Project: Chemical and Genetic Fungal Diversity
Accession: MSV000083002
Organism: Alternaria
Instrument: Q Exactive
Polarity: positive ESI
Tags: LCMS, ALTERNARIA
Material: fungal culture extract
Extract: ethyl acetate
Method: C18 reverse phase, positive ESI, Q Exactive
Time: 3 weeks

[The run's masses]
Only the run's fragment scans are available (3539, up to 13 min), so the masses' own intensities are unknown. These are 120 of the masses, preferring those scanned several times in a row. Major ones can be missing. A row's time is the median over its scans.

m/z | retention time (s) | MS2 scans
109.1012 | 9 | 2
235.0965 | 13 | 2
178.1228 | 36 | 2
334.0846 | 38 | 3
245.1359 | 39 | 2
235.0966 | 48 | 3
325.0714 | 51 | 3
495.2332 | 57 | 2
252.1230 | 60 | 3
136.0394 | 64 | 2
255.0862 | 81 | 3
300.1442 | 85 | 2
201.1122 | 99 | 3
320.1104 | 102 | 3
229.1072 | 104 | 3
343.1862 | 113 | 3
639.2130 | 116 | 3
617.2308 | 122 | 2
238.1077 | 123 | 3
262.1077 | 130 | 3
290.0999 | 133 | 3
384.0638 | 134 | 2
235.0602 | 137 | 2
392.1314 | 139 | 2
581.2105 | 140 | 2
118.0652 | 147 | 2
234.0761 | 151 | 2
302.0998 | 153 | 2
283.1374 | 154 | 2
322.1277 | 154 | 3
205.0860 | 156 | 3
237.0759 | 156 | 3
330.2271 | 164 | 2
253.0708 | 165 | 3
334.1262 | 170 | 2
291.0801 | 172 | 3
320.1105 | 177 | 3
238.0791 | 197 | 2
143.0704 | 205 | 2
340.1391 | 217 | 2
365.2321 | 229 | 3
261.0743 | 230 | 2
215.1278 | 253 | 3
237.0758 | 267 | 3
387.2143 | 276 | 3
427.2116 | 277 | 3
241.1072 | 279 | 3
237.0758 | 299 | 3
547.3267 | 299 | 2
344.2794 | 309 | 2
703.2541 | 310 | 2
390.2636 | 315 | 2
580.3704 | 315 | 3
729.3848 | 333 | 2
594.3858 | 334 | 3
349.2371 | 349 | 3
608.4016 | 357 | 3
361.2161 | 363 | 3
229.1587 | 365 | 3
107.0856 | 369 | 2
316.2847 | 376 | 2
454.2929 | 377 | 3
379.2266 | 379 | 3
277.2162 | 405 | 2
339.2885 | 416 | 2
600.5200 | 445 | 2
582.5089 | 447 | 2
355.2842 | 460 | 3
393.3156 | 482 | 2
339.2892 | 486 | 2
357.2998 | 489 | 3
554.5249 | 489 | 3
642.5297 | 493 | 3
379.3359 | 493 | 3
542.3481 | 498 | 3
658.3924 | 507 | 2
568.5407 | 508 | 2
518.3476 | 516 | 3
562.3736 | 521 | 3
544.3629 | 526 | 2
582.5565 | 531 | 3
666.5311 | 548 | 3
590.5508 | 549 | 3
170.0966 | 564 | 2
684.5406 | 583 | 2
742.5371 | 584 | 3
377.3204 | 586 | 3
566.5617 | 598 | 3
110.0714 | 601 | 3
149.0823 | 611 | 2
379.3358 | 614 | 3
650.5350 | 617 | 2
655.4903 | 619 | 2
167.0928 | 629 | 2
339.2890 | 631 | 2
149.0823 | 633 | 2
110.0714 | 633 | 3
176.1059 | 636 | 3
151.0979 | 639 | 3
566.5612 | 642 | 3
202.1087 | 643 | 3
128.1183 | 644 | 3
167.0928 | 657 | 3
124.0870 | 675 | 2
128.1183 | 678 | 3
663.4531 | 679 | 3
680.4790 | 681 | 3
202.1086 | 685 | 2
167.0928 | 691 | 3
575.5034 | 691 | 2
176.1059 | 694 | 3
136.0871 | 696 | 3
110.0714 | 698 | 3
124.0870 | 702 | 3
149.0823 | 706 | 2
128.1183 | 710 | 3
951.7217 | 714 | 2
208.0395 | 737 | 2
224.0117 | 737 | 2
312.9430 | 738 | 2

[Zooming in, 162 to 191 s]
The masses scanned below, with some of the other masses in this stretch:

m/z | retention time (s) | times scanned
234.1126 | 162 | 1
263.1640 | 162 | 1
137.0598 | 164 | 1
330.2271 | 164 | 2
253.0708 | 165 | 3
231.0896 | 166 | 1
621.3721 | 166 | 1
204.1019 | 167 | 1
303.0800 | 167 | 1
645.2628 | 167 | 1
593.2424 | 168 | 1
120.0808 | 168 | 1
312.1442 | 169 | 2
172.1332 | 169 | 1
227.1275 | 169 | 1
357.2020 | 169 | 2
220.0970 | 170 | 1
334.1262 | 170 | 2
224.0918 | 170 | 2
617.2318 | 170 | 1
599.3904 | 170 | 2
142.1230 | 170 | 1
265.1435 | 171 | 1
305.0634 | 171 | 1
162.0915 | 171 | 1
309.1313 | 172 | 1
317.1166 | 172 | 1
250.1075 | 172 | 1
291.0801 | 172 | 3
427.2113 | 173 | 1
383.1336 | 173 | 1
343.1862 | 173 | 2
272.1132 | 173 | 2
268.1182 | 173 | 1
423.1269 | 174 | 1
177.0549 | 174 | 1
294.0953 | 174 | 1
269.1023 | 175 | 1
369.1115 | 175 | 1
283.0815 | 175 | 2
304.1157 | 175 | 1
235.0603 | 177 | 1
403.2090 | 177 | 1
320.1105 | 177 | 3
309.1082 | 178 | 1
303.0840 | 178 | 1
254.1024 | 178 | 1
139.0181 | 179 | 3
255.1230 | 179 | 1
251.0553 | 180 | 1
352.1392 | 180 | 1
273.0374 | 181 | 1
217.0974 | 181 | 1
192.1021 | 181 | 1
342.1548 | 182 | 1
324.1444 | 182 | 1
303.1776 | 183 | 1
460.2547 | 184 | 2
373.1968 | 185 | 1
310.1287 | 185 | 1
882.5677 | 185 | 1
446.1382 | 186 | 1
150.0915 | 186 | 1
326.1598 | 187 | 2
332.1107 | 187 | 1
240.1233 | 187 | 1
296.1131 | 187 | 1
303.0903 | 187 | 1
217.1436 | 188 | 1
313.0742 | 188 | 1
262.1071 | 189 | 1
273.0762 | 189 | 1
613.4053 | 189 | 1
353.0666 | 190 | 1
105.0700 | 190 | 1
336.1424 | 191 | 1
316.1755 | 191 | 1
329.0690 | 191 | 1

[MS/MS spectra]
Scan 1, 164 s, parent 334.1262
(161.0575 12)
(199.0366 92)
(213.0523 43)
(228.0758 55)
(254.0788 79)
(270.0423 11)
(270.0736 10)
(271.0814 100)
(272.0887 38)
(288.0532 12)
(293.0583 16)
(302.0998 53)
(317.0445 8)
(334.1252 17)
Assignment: [M+Na]+ of C15H21NO6, probably Spirostaphylotrichin X, CCC=C1C=CC(=O)C(O)C12C(=O)N(OC)C(C)(OC)C2O. Estimated probability 0.71.
Fragment ions:
m/z 161.0575 C8H10NaO2+
m/z 199.0366 C10H8NaO3+
m/z 213.0523 C11H10NaO3+
m/z 228.0758 C12H13NaO3+•
m/z 272.0887 C13H15NNaO4+
m/z 302.0998 C14H17NNaO5+
m/z 334.1252 C15H21NNaO6+ (precursor)
Chance of each structure for C15H21NO6 [M+Na]+:
Spirostaphylotrichin X, CCC=C1C=CC(=O)C(O)C12C(=O)N(OC)C(C)(OC)C2O, p=71%
something else, p=29%

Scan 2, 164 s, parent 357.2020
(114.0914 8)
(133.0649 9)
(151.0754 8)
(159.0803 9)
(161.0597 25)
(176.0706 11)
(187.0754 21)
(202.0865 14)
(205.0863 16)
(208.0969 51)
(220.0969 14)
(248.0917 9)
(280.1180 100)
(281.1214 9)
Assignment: Best ion formula, uncertain: C17H29N2O6+. Estimated probability 0.58.
Fragment ions:
m/z 114.0914 C6H12NO+
m/z 133.0649 C9H9O+
m/z 151.0754 C9H11O2+
m/z 159.0803 C11H11O+
m/z 161.0597 C10H9O2+
m/z 176.0706 C10H10NO2+
m/z 187.0754 C12H11O2+
m/z 208.0969 C11H14NO3+
m/z 280.1180 C14H18NO5+

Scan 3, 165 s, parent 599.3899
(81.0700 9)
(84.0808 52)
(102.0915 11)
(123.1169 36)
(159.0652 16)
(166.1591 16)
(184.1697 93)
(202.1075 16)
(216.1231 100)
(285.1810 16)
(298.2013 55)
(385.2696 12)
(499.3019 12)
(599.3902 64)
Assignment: Best ion formula, uncertain: C31H55N2O9+. Estimated probability 0.67.
Fragment ions:
m/z 81.0700 C6H9+
m/z 84.0808 C5H10N+
m/z 102.0915 C5H12NO+
m/z 123.1169 C9H15+
m/z 159.0652 C7H11O4+
m/z 166.1591 C11H20N+
m/z 184.1697 C11H22NO+
m/z 202.1075 C9H16NO4+
m/z 216.1231 C10H18NO4+
m/z 285.1810 C14H25N2O4+
m/z 298.2013 C16H28NO4+
m/z 385.2696 C20H37N2O5+
m/z 499.3019 C25H43N2O8+
m/z 599.3902 C31H55N2O9+ (precursor)

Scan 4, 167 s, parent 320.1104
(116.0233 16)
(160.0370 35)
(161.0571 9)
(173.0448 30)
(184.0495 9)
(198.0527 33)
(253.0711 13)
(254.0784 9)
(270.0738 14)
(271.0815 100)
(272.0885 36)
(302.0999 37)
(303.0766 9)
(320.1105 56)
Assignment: Best ion formula, uncertain: C14H19NNaO6+. This ion alone may not settle the call. Estimated probability 0.54.
Fragment ions:
m/z 116.0233 C6H5NaO+•
m/z 160.0370 C7H7NNaO2+
m/z 161.0571 C8H10NaO2+
m/z 173.0448 C7H9O5+
m/z 198.0527 C10H9NNaO2+
m/z 253.0711 C12H13O6+
m/z 272.0885 C13H15NNaO4+
m/z 302.0999 C14H17NNaO5+
m/z 320.1105 C14H19NNaO6+ (precursor)

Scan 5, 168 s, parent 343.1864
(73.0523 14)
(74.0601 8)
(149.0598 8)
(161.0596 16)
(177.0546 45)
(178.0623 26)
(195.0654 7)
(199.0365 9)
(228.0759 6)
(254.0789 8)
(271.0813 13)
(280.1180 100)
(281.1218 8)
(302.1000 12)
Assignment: Likely calcium adduct ion: CaC10H31N4O6+. Estimated probability 0.53.

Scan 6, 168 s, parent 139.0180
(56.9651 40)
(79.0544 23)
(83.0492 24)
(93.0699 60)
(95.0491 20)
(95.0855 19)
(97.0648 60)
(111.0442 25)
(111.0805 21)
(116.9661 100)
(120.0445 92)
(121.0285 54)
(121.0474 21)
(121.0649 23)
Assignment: No confident formula. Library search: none.

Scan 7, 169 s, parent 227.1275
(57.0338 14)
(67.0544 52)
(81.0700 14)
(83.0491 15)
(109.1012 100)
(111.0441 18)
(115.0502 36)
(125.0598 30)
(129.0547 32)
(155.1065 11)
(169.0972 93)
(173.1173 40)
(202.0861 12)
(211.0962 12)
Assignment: Ion C12H19O4+, likely [M+H]+ of C12H18O4; structure open. Estimated probability 0.88.
Fragment ions:
m/z 57.0338 C3H5O+
m/z 67.0544 C5H7+
m/z 81.0700 C6H9+
m/z 83.0491 C5H7O+
m/z 109.1012 C8H13+
m/z 111.0441 C6H7O2+
m/z 125.0598 C7H9O2+
m/z 129.0547 C6H9O3+
m/z 155.1065 C9H15O2+
m/z 173.1173 C9H17O3+
m/z 211.0962 C11H15O4+

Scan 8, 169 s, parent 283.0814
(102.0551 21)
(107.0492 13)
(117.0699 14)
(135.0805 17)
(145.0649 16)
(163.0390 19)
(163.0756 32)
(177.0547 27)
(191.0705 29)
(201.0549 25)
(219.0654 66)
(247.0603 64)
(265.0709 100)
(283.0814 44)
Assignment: Ion C13H15O7+, likely [M+H]+ of C13H14O7; structure open. Estimated probability 0.94.
Fragment ions:
m/z 107.0492 C7H7O+
m/z 117.0699 C9H9+
m/z 135.0805 C9H11O+
m/z 145.0649 C10H9O+
m/z 163.0390 C9H7O3+
m/z 163.0756 C10H11O2+
m/z 177.0547 C10H9O3+
m/z 191.0705 C11H11O3+
m/z 201.0549 C12H9O3+
m/z 219.0654 C12H11O4+
m/z 247.0603 C13H11O5+
m/z 265.0709 C13H13O6+
m/z 283.0814 C13H15O7+ (precursor)

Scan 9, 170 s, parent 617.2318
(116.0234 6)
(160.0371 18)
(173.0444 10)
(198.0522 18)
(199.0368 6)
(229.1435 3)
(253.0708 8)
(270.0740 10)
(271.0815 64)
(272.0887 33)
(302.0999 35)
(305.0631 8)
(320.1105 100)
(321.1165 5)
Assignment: Formula candidates: C28H38N2NaO12+ 0.18. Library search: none.

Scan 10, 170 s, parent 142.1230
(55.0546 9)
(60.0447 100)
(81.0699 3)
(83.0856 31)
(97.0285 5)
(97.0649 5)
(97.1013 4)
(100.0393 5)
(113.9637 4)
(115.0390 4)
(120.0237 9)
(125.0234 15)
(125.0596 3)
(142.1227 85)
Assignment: Ion C8H16NO+, likely [M+H]+ of C8H15NO; structure open. Estimated probability 0.93.
Fragment ions:
m/z 55.0546 C4H7+
m/z 60.0447 C2H6NO+
m/z 83.0856 C6H11+
m/z 97.0649 C6H9O+
m/z 97.1013 C7H13+
m/z 142.1227 C8H16NO+ (precursor)
Chance of each structure for C8H15NO [M+H]+:
N-Cyclohexylacetamide, CC(=O)NC1CCCCC1, p=47%
something else, p=53%

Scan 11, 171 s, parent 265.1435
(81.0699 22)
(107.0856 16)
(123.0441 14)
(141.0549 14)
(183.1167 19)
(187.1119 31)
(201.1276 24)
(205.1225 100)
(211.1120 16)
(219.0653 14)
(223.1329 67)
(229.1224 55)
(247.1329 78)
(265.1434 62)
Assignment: Ion formula C15H21O4+; adduct and structure open. Estimated probability 0.99.
Fragment ions:
m/z 81.0699 C6H9+
m/z 107.0856 C8H11+
m/z 123.0441 C7H7O2+
m/z 141.0549 C7H9O3+
m/z 183.1167 C14H15+
m/z 187.1119 C13H15O+
m/z 201.1276 C14H17O+
m/z 205.1225 C13H17O2+
m/z 211.1120 C15H15O+
m/z 223.1329 C13H19O3+
m/z 229.1224 C15H17O2+
m/z 247.1329 C15H19O3+
m/z 265.1434 C15H21O4+ (precursor)

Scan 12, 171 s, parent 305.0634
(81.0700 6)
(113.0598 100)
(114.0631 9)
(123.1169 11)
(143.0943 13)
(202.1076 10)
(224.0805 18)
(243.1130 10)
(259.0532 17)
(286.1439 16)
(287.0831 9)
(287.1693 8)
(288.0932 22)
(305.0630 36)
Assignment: Appears at about the same time as scan 8, and together they fit one molecule, C13H14O7, as [M+H]+ there and [M+Na]+ here. So this ion is probably C13H14NaO7+.
Fragment ions:
m/z 81.0700 C6H9+
m/z 113.0598 C6H9O2+
m/z 305.0630 C13H14NaO7+ (precursor)

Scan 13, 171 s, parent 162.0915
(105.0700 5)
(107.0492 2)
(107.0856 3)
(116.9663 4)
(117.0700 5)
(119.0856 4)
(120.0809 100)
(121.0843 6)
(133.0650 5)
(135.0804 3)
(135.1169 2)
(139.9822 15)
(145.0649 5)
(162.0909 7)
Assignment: Ion formula C10H12NO+; adduct and structure open. Estimated probability 1.00.
Fragment ions:
m/z 105.0700 C8H9+
m/z 117.0700 C9H9+
m/z 119.0856 C9H11+
m/z 120.0809 C8H10N+
m/z 133.0650 C9H9O+
m/z 145.0649 C10H9O+
m/z 162.0909 C10H12NO+ (precursor)

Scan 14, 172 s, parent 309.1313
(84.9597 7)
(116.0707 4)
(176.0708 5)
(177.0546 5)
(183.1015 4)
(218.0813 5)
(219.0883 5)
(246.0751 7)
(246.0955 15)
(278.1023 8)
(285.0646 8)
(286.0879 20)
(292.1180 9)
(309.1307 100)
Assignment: Best ion formula, uncertain: C14H22NaO6+. This spectrum alone may not be enough to confirm it.

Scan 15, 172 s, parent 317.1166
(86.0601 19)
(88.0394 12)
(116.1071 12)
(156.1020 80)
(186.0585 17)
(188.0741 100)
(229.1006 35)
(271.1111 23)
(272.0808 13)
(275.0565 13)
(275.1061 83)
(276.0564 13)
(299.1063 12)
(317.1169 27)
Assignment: Ion C13H21N2O5S+, likely [M+H]+ of C13H20N2O5S; structure open. Estimated probability 0.92.
Fragment ions:
m/z 86.0601 C4H8NO+
m/z 88.0394 C3H6NO2+
m/z 116.1071 C6H14NO+
m/z 156.1020 C8H14NO2+
m/z 186.0585 C8H12NO2S+
m/z 188.0741 C8H14NO2S+
m/z 229.1006 C10H17N2O2S+
m/z 271.1111 C12H19N2O3S+
m/z 275.1061 C11H19N2O4S+
m/z 299.1063 C13H19N2O4S+
m/z 317.1169 C13H21N2O5S+ (precursor)

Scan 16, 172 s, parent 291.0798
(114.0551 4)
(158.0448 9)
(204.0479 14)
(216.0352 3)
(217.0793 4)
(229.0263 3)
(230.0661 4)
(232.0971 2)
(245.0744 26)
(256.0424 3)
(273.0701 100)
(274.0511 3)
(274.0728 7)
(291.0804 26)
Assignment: Ion formula C14H15N2O3S+; adduct and structure open. Estimated probability 0.95.
Fragment ions:
m/z 114.0551 C5H8NO2+
m/z 204.0479 C11H10NOS+
m/z 245.0744 C13H13N2OS+
m/z 273.0701 C14H13N2O2S+
m/z 291.0804 C14H15N2O3S+ (precursor)

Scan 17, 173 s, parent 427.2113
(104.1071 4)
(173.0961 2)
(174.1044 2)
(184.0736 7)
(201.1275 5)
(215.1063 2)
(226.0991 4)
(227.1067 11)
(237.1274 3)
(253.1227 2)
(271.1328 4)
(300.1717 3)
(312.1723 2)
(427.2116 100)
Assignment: Small ions: 104.1071 C5H14NO+. Commonly read as 104.1071 (choline), though other structures fit. No confident formula. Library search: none.

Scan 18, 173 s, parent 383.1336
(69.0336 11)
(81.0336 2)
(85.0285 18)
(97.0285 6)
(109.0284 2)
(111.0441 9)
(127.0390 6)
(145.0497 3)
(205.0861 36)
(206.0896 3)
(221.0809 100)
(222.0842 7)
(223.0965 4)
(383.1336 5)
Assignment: Best ion formula, uncertain: C18H23O9+. Estimated probability 0.80.
Fragment ions:
m/z 69.0336 C4H5O+
m/z 85.0285 C4H5O2+
m/z 97.0285 C5H5O2+
m/z 111.0441 C6H7O2+
m/z 127.0390 C6H7O3+
m/z 205.0861 C12H13O3+
m/z 221.0809 C12H13O4+
m/z 383.1336 C18H23O9+ (precursor)

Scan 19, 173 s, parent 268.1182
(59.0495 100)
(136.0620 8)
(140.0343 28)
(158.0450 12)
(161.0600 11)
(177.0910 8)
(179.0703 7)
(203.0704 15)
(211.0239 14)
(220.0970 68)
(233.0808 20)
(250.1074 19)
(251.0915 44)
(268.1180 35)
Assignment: Ion formula C13H18NO5+; adduct and structure open. Estimated probability 1.00.
Fragment ions:
m/z 59.0495 C3H7O+
m/z 140.0343 C6H6NO3+
m/z 158.0450 C6H8NO4+
m/z 161.0600 C10H9O2+
m/z 177.0910 C11H13O2+
m/z 179.0703 C10H11O3+
m/z 203.0704 C12H11O3+
m/z 220.0970 C12H14NO3+
m/z 233.0808 C13H13O4+
m/z 250.1074 C13H16NO4+
m/z 251.0915 C13H15O5+
m/z 268.1180 C13H18NO5+ (precursor)

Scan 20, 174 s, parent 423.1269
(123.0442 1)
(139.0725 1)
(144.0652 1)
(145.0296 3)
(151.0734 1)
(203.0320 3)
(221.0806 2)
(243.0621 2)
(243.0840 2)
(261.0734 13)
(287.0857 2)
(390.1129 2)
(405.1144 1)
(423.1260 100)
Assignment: Neutral losses: C6H10O5 to 261.0734. Small ions: 144.0652 C6H10NO3+, 123.0442 C7H7O2+. No confident formula. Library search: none.

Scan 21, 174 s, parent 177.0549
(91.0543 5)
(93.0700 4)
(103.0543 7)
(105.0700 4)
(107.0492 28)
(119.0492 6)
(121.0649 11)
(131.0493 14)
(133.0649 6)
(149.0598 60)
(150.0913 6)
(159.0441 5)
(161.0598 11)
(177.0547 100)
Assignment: Ion formula C10H9O3+; adduct and structure open. Estimated probability 1.00.
Fragment ions:
m/z 91.0543 C7H7+
m/z 93.0700 C7H9+
m/z 103.0543 C8H7+
m/z 105.0700 C8H9+
m/z 107.0492 C7H7O+
m/z 119.0492 C8H7O+
m/z 121.0649 C8H9O+
m/z 131.0493 C9H7O+
m/z 133.0649 C9H9O+
m/z 149.0598 C9H9O2+
m/z 159.0441 C10H7O2+
m/z 177.0547 C10H9O3+ (precursor)

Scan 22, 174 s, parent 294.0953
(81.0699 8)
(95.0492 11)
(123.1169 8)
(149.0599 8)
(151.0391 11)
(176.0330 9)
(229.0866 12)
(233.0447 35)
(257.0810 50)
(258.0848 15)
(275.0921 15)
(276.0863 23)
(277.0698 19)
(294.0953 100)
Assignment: Neutral losses: NH3 to 277.0698. Small ions: 95.0492 C6H7O+, 81.0699 C6H9+. No confident formula. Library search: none.

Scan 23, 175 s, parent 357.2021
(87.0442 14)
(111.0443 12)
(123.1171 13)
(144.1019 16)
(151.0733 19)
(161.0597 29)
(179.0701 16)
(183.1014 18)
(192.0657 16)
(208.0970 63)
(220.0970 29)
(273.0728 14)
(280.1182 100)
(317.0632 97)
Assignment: Best ion formula, uncertain: C17H29N2O6+. Estimated probability 0.58.
Fragment ions:
m/z 87.0442 C4H7O2+
m/z 111.0443 C6H7O2+
m/z 123.1171 C9H15+
m/z 144.1019 C7H14NO2+
m/z 161.0597 C10H9O2+
m/z 179.0701 C10H11O3+
m/z 183.1014 C10H15O3+
m/z 192.0657 C10H10NO3+
m/z 208.0970 C11H14NO3+
m/z 280.1182 C14H18NO5+

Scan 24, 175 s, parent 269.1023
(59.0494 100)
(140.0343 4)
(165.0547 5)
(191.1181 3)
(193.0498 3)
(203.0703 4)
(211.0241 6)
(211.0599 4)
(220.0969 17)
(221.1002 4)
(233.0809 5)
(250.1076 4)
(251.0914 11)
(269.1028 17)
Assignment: Best ion formula, uncertain: C13H17O6+. Estimated probability 0.61.
Fragment ions:
m/z 59.0494 C3H7O+
m/z 165.0547 C9H9O3+
m/z 211.0241 C9H7O6+
m/z 211.0599 C10H11O5+
m/z 233.0809 C13H13O4+
m/z 251.0914 C13H15O5+
m/z 269.1028 C13H17O6+ (precursor)

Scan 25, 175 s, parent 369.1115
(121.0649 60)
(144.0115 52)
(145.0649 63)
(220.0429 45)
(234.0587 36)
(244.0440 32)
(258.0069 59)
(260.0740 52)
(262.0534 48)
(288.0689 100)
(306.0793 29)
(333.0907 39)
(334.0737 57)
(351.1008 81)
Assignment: Ion C16H21N2O6S+, likely [M+H]+ of C16H20N2O6S; structure open. Estimated probability 0.85.
Fragment ions:
m/z 121.0649 C8H9O+
m/z 144.0115 C5H6NO2S+
m/z 145.0649 C10H9O+
m/z 220.0429 C11H10NO2S+
m/z 234.0587 C12H12NO2S+
m/z 258.0069 C9H8NO6S+
m/z 260.0740 C14H14NO2S+
m/z 262.0534 C13H12NO3S+
m/z 288.0689 C15H14NO3S+
m/z 306.0793 C15H16NO4S+
m/z 333.0907 C16H17N2O4S+
m/z 334.0737 C16H16NO5S+
m/z 351.1008 C16H19N2O5S+

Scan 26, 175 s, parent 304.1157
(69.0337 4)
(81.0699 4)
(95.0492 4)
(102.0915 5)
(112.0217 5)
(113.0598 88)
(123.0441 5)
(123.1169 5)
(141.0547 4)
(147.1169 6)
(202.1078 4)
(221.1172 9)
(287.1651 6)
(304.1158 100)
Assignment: Best ion formula, uncertain: C14H19NNaO5+. Estimated probability 0.60.
Fragment ions:
m/z 69.0337 C4H5O+
m/z 81.0699 C6H9+
m/z 95.0492 C6H7O+
m/z 102.0915 C5H12NO+
m/z 113.0598 C6H9O2+
m/z 123.0441 C7H7O2+
m/z 123.1169 C9H15+
m/z 141.0547 C7H9O3+
m/z 147.1169 C11H15+
m/z 202.1078 C9H16NO4+
m/z 221.1172 C13H17O3+
m/z 304.1158 C14H19NNaO5+ (precursor)
Chance of each structure for C14H19NO5 [M+Na]+:
C=C(C)C(=O)OCCOCCN1C(=O)C(C)=C(C)C1=O, p=7%
Sanfetrinem, COC1CCCC2C1=C(C(=O)O)N1C(=O)C(C(C)O)C21, p=5%
CCOC(=O)CCc1c[nH]c(C)c1C(=O)C(=O)OCC, p=4%
something else, p=84%

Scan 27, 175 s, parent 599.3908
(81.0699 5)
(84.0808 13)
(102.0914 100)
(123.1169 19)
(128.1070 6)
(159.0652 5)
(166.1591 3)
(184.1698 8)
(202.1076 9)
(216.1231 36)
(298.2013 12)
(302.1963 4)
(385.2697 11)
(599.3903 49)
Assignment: Small ions: 159.0652 C7H11O4+, 128.1070 C7H14NO+, 123.1169 C9H15+, 102.0914 C5H12NO+, 84.0808 C5H10N+. Formula candidates: C31H55N2O9+ 0.34. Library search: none.

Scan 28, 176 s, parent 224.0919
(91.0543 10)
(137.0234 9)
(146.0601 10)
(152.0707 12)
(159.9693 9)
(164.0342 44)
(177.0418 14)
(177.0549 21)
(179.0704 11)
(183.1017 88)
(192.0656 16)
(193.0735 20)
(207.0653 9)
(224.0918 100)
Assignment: Best ion formula, uncertain: C11H14NO4+. Estimated probability 0.56.
Fragment ions:
m/z 91.0543 C7H7+
m/z 137.0234 C7H5O3+
m/z 146.0601 C9H8NO+
m/z 152.0707 C8H10NO2+
m/z 164.0342 C8H6NO3+
m/z 177.0418 C9H7NO3+•
m/z 177.0549 C10H9O3+
m/z 179.0704 C10H11O3+
m/z 192.0656 C10H10NO3+
m/z 193.0735 C10H11NO3+•
m/z 207.0653 C11H11O4+
m/z 224.0918 C11H14NO4+ (precursor)

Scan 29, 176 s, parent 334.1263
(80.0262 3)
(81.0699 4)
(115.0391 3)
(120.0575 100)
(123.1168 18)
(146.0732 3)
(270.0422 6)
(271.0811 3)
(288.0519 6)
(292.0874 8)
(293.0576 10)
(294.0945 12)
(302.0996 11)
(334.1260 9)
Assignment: Ion C15H21NNaO6+, likely [M+Na]+ of C15H21NO6; structure open. A better scan would help confirm this. Estimated probability 0.75.
Fragment ions:
m/z 81.0699 C6H9+
m/z 120.0575 C8H8O+•
m/z 123.1168 C9H15+
m/z 294.0945 C12H17NNaO6+
m/z 302.0996 C14H17NNaO5+
m/z 334.1260 C15H21NNaO6+ (precursor)
Chance of each structure for C15H21NO6 [M+Na]+:
Spirostaphylotrichin X, CCC=C1C=CC(=O)C(O)C12C(=O)N(OC)C(C)(OC)C2O, p=23%
COCOc1cc(O)c(C(=O)C=CN(C)C)c(OCOC)c1, p=4%
something else, p=73%

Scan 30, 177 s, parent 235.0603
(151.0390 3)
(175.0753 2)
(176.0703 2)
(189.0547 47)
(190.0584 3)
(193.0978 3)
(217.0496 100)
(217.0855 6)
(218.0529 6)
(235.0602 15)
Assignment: Ion formula C12H11O5+; adduct and structure open. Estimated probability 1.00.
Fragment ions:
m/z 189.0547 C11H9O3+
m/z 217.0496 C12H9O4+
m/z 235.0602 C12H11O5+ (precursor)

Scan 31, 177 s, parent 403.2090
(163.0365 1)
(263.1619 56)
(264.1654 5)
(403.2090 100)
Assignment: Ion C21H32NaO6+, likely [M+Na]+ of C21H32O6; structure open. Estimated probability 0.85.
Fragment ions:
m/z 263.1619 C14H24NaO3+
m/z 403.2090 C21H32NaO6+ (precursor)
Chance of each structure for C21H32O6 [M+Na]+:
Tricycloalterfurene C, CC(=CC1CC2(C)OC3=C(CC2O1)C(=O)CCC3O)CCC(O)C(C)(C)O, p=14%
Tricycloalterfurene D, CC(=CC1CC2(C)OC3=C(CC2O1)C(=O)C(O)CC3)CCC(O)C(C)(C)O, p=13%
CC1CC(=O)C2=C(O1)OC1(C)CCC3(O)C(C)(C)C(O)CC(O)C3(C)C1C2, p=6%
something else, p=67%

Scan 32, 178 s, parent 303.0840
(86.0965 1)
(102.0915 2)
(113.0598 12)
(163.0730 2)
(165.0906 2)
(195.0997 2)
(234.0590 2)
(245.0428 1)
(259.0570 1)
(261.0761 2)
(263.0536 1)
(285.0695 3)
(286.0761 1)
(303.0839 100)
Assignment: Ion formula C14H16NaO6+; adduct and structure open. Estimated probability 0.93.
Fragment ions:
m/z 113.0598 C6H9O2+
m/z 163.0730 C8H12NaO2+
m/z 165.0906 C10H13O2+
m/z 245.0428 C11H10NaO5+
m/z 259.0570 C12H12NaO5+
m/z 261.0761 C14H13O5+
m/z 263.0536 C11H12NaO6+
m/z 303.0839 C14H16NaO6+ (precursor)

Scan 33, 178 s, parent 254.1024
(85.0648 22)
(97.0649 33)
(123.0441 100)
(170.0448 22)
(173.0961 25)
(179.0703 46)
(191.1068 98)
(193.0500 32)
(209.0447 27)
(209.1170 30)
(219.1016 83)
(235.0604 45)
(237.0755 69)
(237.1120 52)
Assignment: Best ion formula, uncertain: C12H16NO5+. Estimated probability 0.86.
Fragment ions:
m/z 85.0648 C5H9O+
m/z 97.0649 C6H9O+
m/z 123.0441 C7H7O2+
m/z 170.0448 C7H8NO4+
m/z 179.0703 C10H11O3+
m/z 193.0500 C10H9O4+
m/z 209.0447 C10H9O5+
m/z 237.0755 C12H13O5+

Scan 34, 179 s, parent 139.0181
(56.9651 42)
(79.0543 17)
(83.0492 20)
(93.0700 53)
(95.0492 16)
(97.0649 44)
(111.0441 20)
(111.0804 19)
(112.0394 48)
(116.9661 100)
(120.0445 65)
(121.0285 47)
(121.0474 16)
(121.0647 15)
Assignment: No confident formula. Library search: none.

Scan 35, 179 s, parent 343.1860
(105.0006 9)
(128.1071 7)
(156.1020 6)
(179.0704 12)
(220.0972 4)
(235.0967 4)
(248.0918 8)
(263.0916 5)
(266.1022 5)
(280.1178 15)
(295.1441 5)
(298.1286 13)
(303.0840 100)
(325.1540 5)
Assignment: Neutral losses: C2H7N to 298.1286. Small ions: 156.1020 C8H14NO2+, 128.1071 C7H14NO+. No confident formula. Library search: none.

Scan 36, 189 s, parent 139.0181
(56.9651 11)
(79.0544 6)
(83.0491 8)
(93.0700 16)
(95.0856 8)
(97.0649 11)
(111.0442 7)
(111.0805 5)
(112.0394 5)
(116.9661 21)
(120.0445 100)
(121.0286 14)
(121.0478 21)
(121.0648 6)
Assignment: No confident formula. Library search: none.

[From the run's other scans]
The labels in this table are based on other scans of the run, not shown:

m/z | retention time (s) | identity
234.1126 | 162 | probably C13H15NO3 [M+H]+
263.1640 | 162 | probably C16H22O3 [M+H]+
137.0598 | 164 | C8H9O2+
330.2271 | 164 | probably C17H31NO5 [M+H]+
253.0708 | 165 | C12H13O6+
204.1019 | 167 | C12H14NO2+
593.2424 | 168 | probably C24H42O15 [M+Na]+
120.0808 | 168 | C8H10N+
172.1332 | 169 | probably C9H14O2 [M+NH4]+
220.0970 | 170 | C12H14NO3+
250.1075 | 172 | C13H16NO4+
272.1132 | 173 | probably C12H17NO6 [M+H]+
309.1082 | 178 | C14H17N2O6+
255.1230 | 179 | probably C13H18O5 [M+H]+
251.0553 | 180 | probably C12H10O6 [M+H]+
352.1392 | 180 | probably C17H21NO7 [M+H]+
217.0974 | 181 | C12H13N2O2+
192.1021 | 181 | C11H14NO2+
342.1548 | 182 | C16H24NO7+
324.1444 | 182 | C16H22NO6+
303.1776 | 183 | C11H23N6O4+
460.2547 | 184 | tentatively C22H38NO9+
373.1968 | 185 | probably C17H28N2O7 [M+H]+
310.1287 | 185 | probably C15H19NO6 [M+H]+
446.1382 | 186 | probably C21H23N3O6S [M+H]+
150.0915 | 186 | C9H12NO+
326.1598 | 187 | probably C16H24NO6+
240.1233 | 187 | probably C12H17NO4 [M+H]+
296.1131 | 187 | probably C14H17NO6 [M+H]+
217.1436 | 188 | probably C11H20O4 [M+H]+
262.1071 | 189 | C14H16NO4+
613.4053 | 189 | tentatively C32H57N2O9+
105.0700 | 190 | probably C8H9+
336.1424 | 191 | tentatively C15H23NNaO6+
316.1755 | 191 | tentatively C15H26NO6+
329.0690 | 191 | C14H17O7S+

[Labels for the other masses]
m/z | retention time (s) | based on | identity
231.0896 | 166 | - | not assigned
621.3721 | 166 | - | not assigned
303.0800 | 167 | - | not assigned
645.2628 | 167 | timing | probably [2M+Na]+ of the molecule that gives 334.1262 (likely Spirostaphylotrichin X)
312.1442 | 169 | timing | probably [M+H]+ of the molecule that gives 334.1262 (likely Spirostaphylotrichin X)
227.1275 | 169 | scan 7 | probably C12H18O4 [M+H]+
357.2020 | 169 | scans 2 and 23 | tentatively C17H29N2O6+
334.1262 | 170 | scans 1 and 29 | likely Spirostaphylotrichin X, C15H21NO6 [M+Na]+
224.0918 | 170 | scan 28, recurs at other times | tentatively C11H14NO4+ (perhaps background, or a peak's tail)
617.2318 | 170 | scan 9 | not assigned
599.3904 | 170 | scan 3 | tentatively C31H55N2O9+
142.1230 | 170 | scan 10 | probably C8H15NO [M+H]+
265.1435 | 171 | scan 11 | C15H21O4+
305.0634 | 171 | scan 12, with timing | probably [M+Na]+ of the molecule that gives 283.0815 (C13H14O7)
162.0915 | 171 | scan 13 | C10H12NO+
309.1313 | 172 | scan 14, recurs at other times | tentatively C14H22NaO6+ (perhaps background, or a peak's tail)
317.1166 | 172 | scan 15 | probably C13H20N2O5S [M+H]+
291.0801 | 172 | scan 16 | C14H15N2O3S+
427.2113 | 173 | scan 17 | not assigned
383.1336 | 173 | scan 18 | tentatively C18H23O9+
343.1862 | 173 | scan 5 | probably a calcium adduct ion
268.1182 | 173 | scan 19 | C13H18NO5+
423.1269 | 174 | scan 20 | not assigned
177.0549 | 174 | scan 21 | C10H9O3+
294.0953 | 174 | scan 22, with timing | probably [M+Na]+ of the molecule that gives 272.1132 (C12H17NO6)
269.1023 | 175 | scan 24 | tentatively C13H17O6+
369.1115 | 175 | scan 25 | probably C16H20N2O6S [M+H]+
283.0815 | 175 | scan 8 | probably C13H14O7 [M+H]+
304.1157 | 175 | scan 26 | tentatively C14H19NNaO5+
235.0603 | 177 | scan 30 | C12H11O5+
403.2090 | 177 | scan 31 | probably C21H32O6 [M+Na]+
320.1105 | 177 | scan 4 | tentatively C14H19NNaO6+
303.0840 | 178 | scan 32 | C14H16NaO6+
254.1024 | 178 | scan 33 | tentatively C12H16NO5+
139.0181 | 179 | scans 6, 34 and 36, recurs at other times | not assigned (perhaps background, or a peak's tail)
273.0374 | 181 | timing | probably [M+Na]+ of the molecule that gives 251.0553 (C12H10O6)
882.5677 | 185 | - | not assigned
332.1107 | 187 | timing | probably [M+Na]+ of the molecule that gives 310.1287 (C15H19NO6)
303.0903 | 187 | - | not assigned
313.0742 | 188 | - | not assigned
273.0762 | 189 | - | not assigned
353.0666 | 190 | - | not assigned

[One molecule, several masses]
- At 170 s, 3 masses probably come from one molecule, likely Spirostaphylotrichin X (C15H21NO6): 334.1262 [M+Na]+, 312.1442 [M+H]+ and 645.2628 [2M+Na]+.
- At 173 s, 2 masses probably come from one molecule, C12H17NO6: 272.1132 [M+H]+ and 294.0953 [M+Na]+.
- At 175 s, 2 masses probably come from one molecule, C13H14O7: 283.0815 [M+H]+ and 305.0634 [M+Na]+.
- At 180 s, 2 masses probably come from one molecule, C12H10O6: 251.0553 [M+H]+ and 273.0374 [M+Na]+.
- At 185 s, 2 masses probably come from one molecule, C15H19NO6: 310.1287 [M+H]+ and 332.1107 [M+Na]+.